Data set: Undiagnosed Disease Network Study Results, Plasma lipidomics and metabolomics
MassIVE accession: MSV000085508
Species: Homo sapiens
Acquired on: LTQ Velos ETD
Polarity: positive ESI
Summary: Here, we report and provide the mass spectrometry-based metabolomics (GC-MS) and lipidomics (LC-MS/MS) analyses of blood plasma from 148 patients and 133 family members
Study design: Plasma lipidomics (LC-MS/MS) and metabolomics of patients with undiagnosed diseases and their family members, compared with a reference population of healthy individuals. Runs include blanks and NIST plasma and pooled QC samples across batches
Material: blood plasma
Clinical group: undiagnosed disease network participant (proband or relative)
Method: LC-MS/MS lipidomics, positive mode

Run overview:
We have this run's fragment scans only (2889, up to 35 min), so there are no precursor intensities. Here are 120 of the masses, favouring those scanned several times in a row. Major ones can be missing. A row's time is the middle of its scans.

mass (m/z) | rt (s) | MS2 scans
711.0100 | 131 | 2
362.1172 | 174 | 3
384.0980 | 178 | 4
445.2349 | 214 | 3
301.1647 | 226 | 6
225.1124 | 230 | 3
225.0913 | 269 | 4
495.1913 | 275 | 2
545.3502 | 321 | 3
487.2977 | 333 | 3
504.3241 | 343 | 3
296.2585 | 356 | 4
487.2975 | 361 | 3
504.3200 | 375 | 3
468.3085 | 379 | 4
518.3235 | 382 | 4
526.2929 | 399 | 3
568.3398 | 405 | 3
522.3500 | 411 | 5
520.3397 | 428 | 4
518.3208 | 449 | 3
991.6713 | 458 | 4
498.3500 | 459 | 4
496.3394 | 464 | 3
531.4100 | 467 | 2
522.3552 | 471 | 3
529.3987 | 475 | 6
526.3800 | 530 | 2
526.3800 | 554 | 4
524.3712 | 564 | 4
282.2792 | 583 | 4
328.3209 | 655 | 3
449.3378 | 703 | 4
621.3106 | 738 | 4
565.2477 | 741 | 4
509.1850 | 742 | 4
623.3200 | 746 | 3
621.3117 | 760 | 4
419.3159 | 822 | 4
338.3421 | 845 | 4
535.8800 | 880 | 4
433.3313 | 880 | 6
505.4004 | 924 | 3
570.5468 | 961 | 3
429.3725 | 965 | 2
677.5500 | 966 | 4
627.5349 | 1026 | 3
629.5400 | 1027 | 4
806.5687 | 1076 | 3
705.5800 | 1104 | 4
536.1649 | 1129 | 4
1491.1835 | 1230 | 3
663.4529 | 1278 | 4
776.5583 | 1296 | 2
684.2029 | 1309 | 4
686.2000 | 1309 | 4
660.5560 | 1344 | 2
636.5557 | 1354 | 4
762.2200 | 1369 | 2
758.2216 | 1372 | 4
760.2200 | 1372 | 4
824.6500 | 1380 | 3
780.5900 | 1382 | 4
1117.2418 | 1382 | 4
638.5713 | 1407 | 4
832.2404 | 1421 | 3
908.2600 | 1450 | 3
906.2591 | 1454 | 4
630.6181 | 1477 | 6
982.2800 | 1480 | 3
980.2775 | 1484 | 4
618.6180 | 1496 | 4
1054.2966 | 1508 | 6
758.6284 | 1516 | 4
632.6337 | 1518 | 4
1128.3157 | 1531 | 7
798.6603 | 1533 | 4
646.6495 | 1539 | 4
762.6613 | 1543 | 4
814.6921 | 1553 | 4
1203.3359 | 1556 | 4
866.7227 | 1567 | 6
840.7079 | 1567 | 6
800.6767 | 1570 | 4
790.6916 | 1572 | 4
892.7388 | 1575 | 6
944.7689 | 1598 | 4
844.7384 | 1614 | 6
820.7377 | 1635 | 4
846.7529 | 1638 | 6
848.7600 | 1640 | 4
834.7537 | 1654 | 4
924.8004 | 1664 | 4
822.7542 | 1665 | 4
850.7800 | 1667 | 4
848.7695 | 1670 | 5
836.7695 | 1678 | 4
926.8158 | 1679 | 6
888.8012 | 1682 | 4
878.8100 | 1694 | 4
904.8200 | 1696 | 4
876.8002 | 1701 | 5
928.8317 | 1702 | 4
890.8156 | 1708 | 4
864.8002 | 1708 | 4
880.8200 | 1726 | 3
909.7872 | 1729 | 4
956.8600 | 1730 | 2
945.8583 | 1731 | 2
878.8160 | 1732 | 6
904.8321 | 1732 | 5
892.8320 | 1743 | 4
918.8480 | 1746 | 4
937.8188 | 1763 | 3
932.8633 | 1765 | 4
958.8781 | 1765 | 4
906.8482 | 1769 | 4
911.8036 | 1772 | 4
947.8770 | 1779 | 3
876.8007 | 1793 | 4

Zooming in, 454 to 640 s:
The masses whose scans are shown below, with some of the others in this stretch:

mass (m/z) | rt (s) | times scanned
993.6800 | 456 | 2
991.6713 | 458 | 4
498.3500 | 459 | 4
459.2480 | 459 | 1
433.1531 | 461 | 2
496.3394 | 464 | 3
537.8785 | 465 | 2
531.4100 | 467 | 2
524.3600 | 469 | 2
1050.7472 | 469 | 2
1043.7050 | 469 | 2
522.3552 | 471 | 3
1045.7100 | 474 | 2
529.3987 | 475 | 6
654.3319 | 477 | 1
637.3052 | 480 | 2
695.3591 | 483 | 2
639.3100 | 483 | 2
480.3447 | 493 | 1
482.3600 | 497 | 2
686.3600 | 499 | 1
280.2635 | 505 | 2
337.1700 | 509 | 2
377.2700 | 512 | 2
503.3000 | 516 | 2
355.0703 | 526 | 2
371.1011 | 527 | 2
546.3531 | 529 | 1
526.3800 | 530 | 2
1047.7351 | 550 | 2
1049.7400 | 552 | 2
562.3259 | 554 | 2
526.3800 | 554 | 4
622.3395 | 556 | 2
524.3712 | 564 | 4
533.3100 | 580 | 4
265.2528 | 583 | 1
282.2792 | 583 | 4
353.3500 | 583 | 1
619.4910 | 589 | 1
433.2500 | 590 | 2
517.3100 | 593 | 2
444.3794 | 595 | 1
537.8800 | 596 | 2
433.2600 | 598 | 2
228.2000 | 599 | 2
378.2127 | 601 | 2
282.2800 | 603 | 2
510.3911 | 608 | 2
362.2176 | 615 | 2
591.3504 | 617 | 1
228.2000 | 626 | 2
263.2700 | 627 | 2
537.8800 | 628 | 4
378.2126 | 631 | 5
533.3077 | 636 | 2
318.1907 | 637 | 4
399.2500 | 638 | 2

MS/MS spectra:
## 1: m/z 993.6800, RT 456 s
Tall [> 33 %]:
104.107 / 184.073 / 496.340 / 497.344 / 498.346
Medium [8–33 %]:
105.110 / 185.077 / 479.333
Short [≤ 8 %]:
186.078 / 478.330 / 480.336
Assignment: Ion formula probably C48H101N2O14P2+. What was isolated is the M+2 isotope of that ion.

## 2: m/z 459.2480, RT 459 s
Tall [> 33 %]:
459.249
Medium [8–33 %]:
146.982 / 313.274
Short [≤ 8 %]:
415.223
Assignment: Tentatively C=COP(=O)(O)OCC(O)COC(=O)CCCCCCCCCCCCCCC or a related isomer (C21H41O7P, [M+Na]+).
Possible structures for C21H41O7P [M+Na]+ (probability):
C=COP(=O)(O)OCC(O)COC(=O)CCCCCCCCCCCCCCC (0.25)
CCCCCCCCCCCCCCCC(=O)OCC(O)COP1(=O)OCCO1 (in silico) (0.10)
not listed (0.65)
Peak formulas, by exact mass:
459.249 C21H41NaO7P+ (precursor)
415.223 C19H37NaO6P+ loss of C2H4O
313.274 C19H37O3+ loss of C2H4NaO4P
146.982 C2H5NaO4P+

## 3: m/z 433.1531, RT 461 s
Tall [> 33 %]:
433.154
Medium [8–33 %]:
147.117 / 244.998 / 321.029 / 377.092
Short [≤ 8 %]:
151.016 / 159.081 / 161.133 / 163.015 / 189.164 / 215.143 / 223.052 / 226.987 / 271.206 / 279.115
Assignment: Precursor loses C4H8 to 377.092. By mass alone: 161.133 C12H17+, 147.117 C11H15+. Candidate ion formulas, none certain: C24H27NaO4P+ 0.15. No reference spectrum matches.

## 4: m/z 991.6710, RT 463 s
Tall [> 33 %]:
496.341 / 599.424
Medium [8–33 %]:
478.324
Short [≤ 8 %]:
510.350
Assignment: The ion is C48H101N2O14P2+. A better scan would help confirm this.

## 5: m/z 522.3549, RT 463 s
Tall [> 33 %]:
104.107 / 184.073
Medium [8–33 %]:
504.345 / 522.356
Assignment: [M+H]+ of LPC 18:1, C26H52NO7P (rule-based lipid annotation). Double-bond position and branching are not determined.
Peak formulas, by exact mass:
522.356 C26H53NO7P+ (precursor)
504.345 C26H51NO6P+ loss of H2O
184.073 C5H15NO4P+
104.107 C5H14NO+

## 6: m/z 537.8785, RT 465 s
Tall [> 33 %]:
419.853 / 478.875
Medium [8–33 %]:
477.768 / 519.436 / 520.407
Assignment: Reads as inorganic or metal-containing ion. A better scan would help confirm this.

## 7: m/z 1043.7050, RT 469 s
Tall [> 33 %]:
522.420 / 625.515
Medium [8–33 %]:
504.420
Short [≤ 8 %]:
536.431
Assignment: Comes out with scan 5, and the two masses fit one molecule, C26H52NO7P, as [M+H]+ there and [2M+H]+ here. That would make the ion C52H105N2O14P2+.

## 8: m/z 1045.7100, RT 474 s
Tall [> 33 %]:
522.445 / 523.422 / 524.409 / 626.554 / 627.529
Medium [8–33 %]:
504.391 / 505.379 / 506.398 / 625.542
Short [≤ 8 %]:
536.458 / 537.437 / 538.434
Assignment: The ion is C52H105N2O14P2+. What was isolated is the M+2 isotope of that ion.

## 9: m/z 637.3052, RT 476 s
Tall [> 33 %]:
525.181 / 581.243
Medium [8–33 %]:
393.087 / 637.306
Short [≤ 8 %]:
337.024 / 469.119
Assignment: Ion formula probably C33H51O8P2+. This ion alone may not settle the call.
Peak formulas, by exact mass:
637.306 C33H51O8P2+ (precursor)
581.243 C29H43O8P2+ loss of C4H8
525.181 C25H35O8P2+ loss of C8H16
469.119 C21H27O8P2+ loss of C12H24
393.087 C15H23O8P2+
337.024 C11H15O8P2+

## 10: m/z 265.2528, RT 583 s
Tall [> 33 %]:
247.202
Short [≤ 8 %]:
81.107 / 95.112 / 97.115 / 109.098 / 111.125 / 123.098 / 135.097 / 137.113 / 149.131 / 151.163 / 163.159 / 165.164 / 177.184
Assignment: The ion is C18H33O+. A better scan would help confirm this. Much of the strong signal is not assigned to this ion.

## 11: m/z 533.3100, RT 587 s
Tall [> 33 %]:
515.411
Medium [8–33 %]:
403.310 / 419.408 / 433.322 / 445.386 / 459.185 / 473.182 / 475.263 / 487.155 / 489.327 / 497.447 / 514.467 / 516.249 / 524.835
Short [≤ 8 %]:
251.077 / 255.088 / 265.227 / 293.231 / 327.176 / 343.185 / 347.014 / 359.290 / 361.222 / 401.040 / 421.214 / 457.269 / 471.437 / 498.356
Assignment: Ion formula probably C30H45O8+. A better scan would help confirm this.

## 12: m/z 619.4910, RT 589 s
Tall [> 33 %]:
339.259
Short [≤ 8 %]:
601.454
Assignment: Ion formula probably C36H68NaO6+. A better scan would help confirm this.

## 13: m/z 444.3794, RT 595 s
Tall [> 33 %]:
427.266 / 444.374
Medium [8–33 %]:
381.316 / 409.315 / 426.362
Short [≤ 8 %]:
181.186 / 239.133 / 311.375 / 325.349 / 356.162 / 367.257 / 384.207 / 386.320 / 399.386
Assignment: Reads as siloxane background ion. A better scan would help confirm this.

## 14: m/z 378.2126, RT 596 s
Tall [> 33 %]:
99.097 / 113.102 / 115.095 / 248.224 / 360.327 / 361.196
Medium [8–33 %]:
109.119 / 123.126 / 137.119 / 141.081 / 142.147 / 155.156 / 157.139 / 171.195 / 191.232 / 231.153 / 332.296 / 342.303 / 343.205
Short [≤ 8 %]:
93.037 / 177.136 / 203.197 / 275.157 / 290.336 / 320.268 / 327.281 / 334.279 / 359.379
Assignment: Ion formula probably C17H32NO8+. A better scan would help confirm this.

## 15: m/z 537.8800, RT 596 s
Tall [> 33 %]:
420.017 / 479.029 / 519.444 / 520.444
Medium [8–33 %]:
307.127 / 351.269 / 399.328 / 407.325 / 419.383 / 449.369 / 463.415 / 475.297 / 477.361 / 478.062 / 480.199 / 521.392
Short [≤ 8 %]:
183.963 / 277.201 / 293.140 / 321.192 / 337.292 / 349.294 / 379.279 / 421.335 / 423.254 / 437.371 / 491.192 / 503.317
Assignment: Reads as inorganic or metal-containing ion. A better scan would help confirm this.

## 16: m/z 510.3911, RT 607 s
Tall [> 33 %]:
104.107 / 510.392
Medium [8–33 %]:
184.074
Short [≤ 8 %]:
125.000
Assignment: Likely the lipid LPC O-18:0 (C26H56NO6P, [M+H]+).
Peak formulas, by exact mass:
510.392 C26H57NO6P+ (precursor)
184.074 C5H15NO4P+
125.000 C2H6O4P+
104.107 C5H14NO+

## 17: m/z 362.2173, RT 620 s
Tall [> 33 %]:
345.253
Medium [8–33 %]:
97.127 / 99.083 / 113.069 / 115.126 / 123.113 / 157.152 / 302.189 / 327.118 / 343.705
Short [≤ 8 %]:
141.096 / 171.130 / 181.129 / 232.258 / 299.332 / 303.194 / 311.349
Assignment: The ion is C17H32NO7+. A better scan would help confirm this.

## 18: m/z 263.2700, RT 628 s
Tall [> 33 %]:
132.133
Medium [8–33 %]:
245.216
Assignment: Ion formula probably C14H35N2O2+. A better scan would help confirm this. Much of the strong signal is not assigned to this ion.

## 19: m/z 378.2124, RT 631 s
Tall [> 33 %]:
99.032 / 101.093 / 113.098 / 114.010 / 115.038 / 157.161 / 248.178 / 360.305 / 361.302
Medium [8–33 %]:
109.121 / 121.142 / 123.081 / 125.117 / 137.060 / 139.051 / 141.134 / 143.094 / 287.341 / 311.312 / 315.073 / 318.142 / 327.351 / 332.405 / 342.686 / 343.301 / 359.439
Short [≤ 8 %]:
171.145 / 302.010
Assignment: By mass alone: 137.060 C8H9O2+, 123.081 C8H11O+. Formula: undetermined. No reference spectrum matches.

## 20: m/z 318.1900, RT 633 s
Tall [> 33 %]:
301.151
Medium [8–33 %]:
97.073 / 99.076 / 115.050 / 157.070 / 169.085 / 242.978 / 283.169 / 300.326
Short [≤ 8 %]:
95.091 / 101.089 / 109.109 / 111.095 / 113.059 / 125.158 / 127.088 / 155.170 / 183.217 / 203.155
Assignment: The ion is C15H28NO6+. A better scan would help confirm this.

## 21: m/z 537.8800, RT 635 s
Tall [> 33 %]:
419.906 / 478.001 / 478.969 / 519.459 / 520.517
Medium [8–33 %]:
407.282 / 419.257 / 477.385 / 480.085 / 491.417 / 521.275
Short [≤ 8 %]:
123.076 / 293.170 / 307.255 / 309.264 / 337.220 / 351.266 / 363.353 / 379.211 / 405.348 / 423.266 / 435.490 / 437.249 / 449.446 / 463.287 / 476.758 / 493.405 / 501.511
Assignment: Reads as inorganic or metal-containing ion. A better scan would help confirm this.

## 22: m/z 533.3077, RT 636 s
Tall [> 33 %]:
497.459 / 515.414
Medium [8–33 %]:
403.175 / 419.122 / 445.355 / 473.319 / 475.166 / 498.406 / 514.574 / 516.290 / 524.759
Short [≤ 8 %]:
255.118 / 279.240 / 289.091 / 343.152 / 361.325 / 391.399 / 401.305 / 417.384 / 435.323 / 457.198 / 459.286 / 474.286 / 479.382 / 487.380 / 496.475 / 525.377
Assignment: Ion formula probably C30H45O8+. A better scan would help confirm this.

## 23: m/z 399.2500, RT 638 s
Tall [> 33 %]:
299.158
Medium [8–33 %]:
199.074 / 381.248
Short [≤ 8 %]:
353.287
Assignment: The ion is C18H40O7P+. A better scan would help confirm this. Much of the strong signal is not assigned to this ion.

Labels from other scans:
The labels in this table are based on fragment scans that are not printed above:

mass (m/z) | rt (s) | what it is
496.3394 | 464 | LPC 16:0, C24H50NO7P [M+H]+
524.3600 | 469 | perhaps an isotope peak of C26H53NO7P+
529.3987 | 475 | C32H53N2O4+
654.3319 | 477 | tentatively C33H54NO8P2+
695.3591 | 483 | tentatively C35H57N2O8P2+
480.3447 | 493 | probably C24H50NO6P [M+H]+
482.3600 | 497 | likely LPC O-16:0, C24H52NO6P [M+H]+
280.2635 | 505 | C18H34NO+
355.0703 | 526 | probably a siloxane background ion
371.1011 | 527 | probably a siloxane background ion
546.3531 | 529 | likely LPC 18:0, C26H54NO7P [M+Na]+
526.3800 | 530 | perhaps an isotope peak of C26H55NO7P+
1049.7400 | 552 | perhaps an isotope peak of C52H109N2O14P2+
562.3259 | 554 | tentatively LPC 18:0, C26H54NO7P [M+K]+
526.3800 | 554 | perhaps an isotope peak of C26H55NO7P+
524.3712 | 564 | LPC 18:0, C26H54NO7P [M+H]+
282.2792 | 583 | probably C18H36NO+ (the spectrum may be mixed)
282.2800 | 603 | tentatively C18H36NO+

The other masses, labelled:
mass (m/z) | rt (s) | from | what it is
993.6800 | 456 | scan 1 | perhaps an isotope peak of C48H101N2O14P2+
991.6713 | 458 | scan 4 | probably C48H101N2O14P2+
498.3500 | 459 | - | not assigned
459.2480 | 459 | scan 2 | tentatively C=COP(=O)(O)OCC(O)COC(=O)CCCCCCCCCCCCCCC or an isomer, C21H41O7P [M+Na]+
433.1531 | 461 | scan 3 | not assigned
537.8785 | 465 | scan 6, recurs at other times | probably an inorganic or metal-containing ion (perhaps background, or a peak's tail)
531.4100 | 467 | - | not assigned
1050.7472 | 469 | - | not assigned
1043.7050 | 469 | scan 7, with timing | probably [2M+H]+ of the molecule that gives 522.3552 (LPC 18:1)
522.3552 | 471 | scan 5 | LPC 18:1, C26H52NO7P [M+H]+
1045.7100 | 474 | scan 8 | perhaps an isotope peak of C52H105N2O14P2+
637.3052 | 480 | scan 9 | tentatively C33H51O8P2+
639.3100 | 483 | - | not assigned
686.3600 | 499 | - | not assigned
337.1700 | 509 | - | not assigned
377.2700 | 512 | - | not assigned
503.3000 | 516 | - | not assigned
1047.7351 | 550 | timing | probably [2M+H]+ of the molecule that gives 562.3259 (tentatively LPC 18:0)
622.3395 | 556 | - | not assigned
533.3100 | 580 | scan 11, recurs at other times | tentatively C30H45O8+ (perhaps background, or a peak's tail)
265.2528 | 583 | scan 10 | probably C18H33O+ (the spectrum may be mixed)
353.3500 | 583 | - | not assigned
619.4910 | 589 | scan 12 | tentatively C36H68NaO6+
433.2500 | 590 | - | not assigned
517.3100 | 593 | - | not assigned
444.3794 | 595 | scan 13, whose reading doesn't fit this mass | not assigned
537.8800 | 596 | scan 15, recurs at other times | probably an inorganic or metal-containing ion (perhaps background, or a peak's tail)
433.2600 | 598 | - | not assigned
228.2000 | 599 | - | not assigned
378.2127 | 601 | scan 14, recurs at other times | tentatively C17H32NO8+ (perhaps background, or a peak's tail)
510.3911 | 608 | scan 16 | likely LPC O-18:0, C26H56NO6P [M+H]+
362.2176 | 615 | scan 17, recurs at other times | probably C17H32NO7+ (perhaps background, or a peak's tail)
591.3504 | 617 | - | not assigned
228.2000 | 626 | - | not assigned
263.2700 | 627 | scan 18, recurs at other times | tentatively C14H35N2O2+ (the spectrum may be mixed) (perhaps background, or a peak's tail)
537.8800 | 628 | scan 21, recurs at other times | probably an inorganic or metal-containing ion (perhaps background, or a peak's tail)
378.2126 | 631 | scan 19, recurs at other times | not assigned (perhaps background, or a peak's tail)
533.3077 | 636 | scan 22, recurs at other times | tentatively C30H45O8+ (perhaps background, or a peak's tail)
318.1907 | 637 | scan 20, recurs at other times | probably C15H28NO6+ (perhaps background, or a peak's tail)
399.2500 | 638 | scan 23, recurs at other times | probably C18H40O7P+ (the spectrum may be mixed) (perhaps background, or a peak's tail)

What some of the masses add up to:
- At 471 s, 2 masses probably come from one molecule, LPC 18:1 (C26H52NO7P): 522.3552 [M+H]+ and 1043.7050 [2M+H]+.
- At 554 s, 2 masses probably come from one molecule, tentatively LPC 18:0 (C26H54NO7P): 562.3259 [M+K]+ and 1047.7351 [2M+H]+.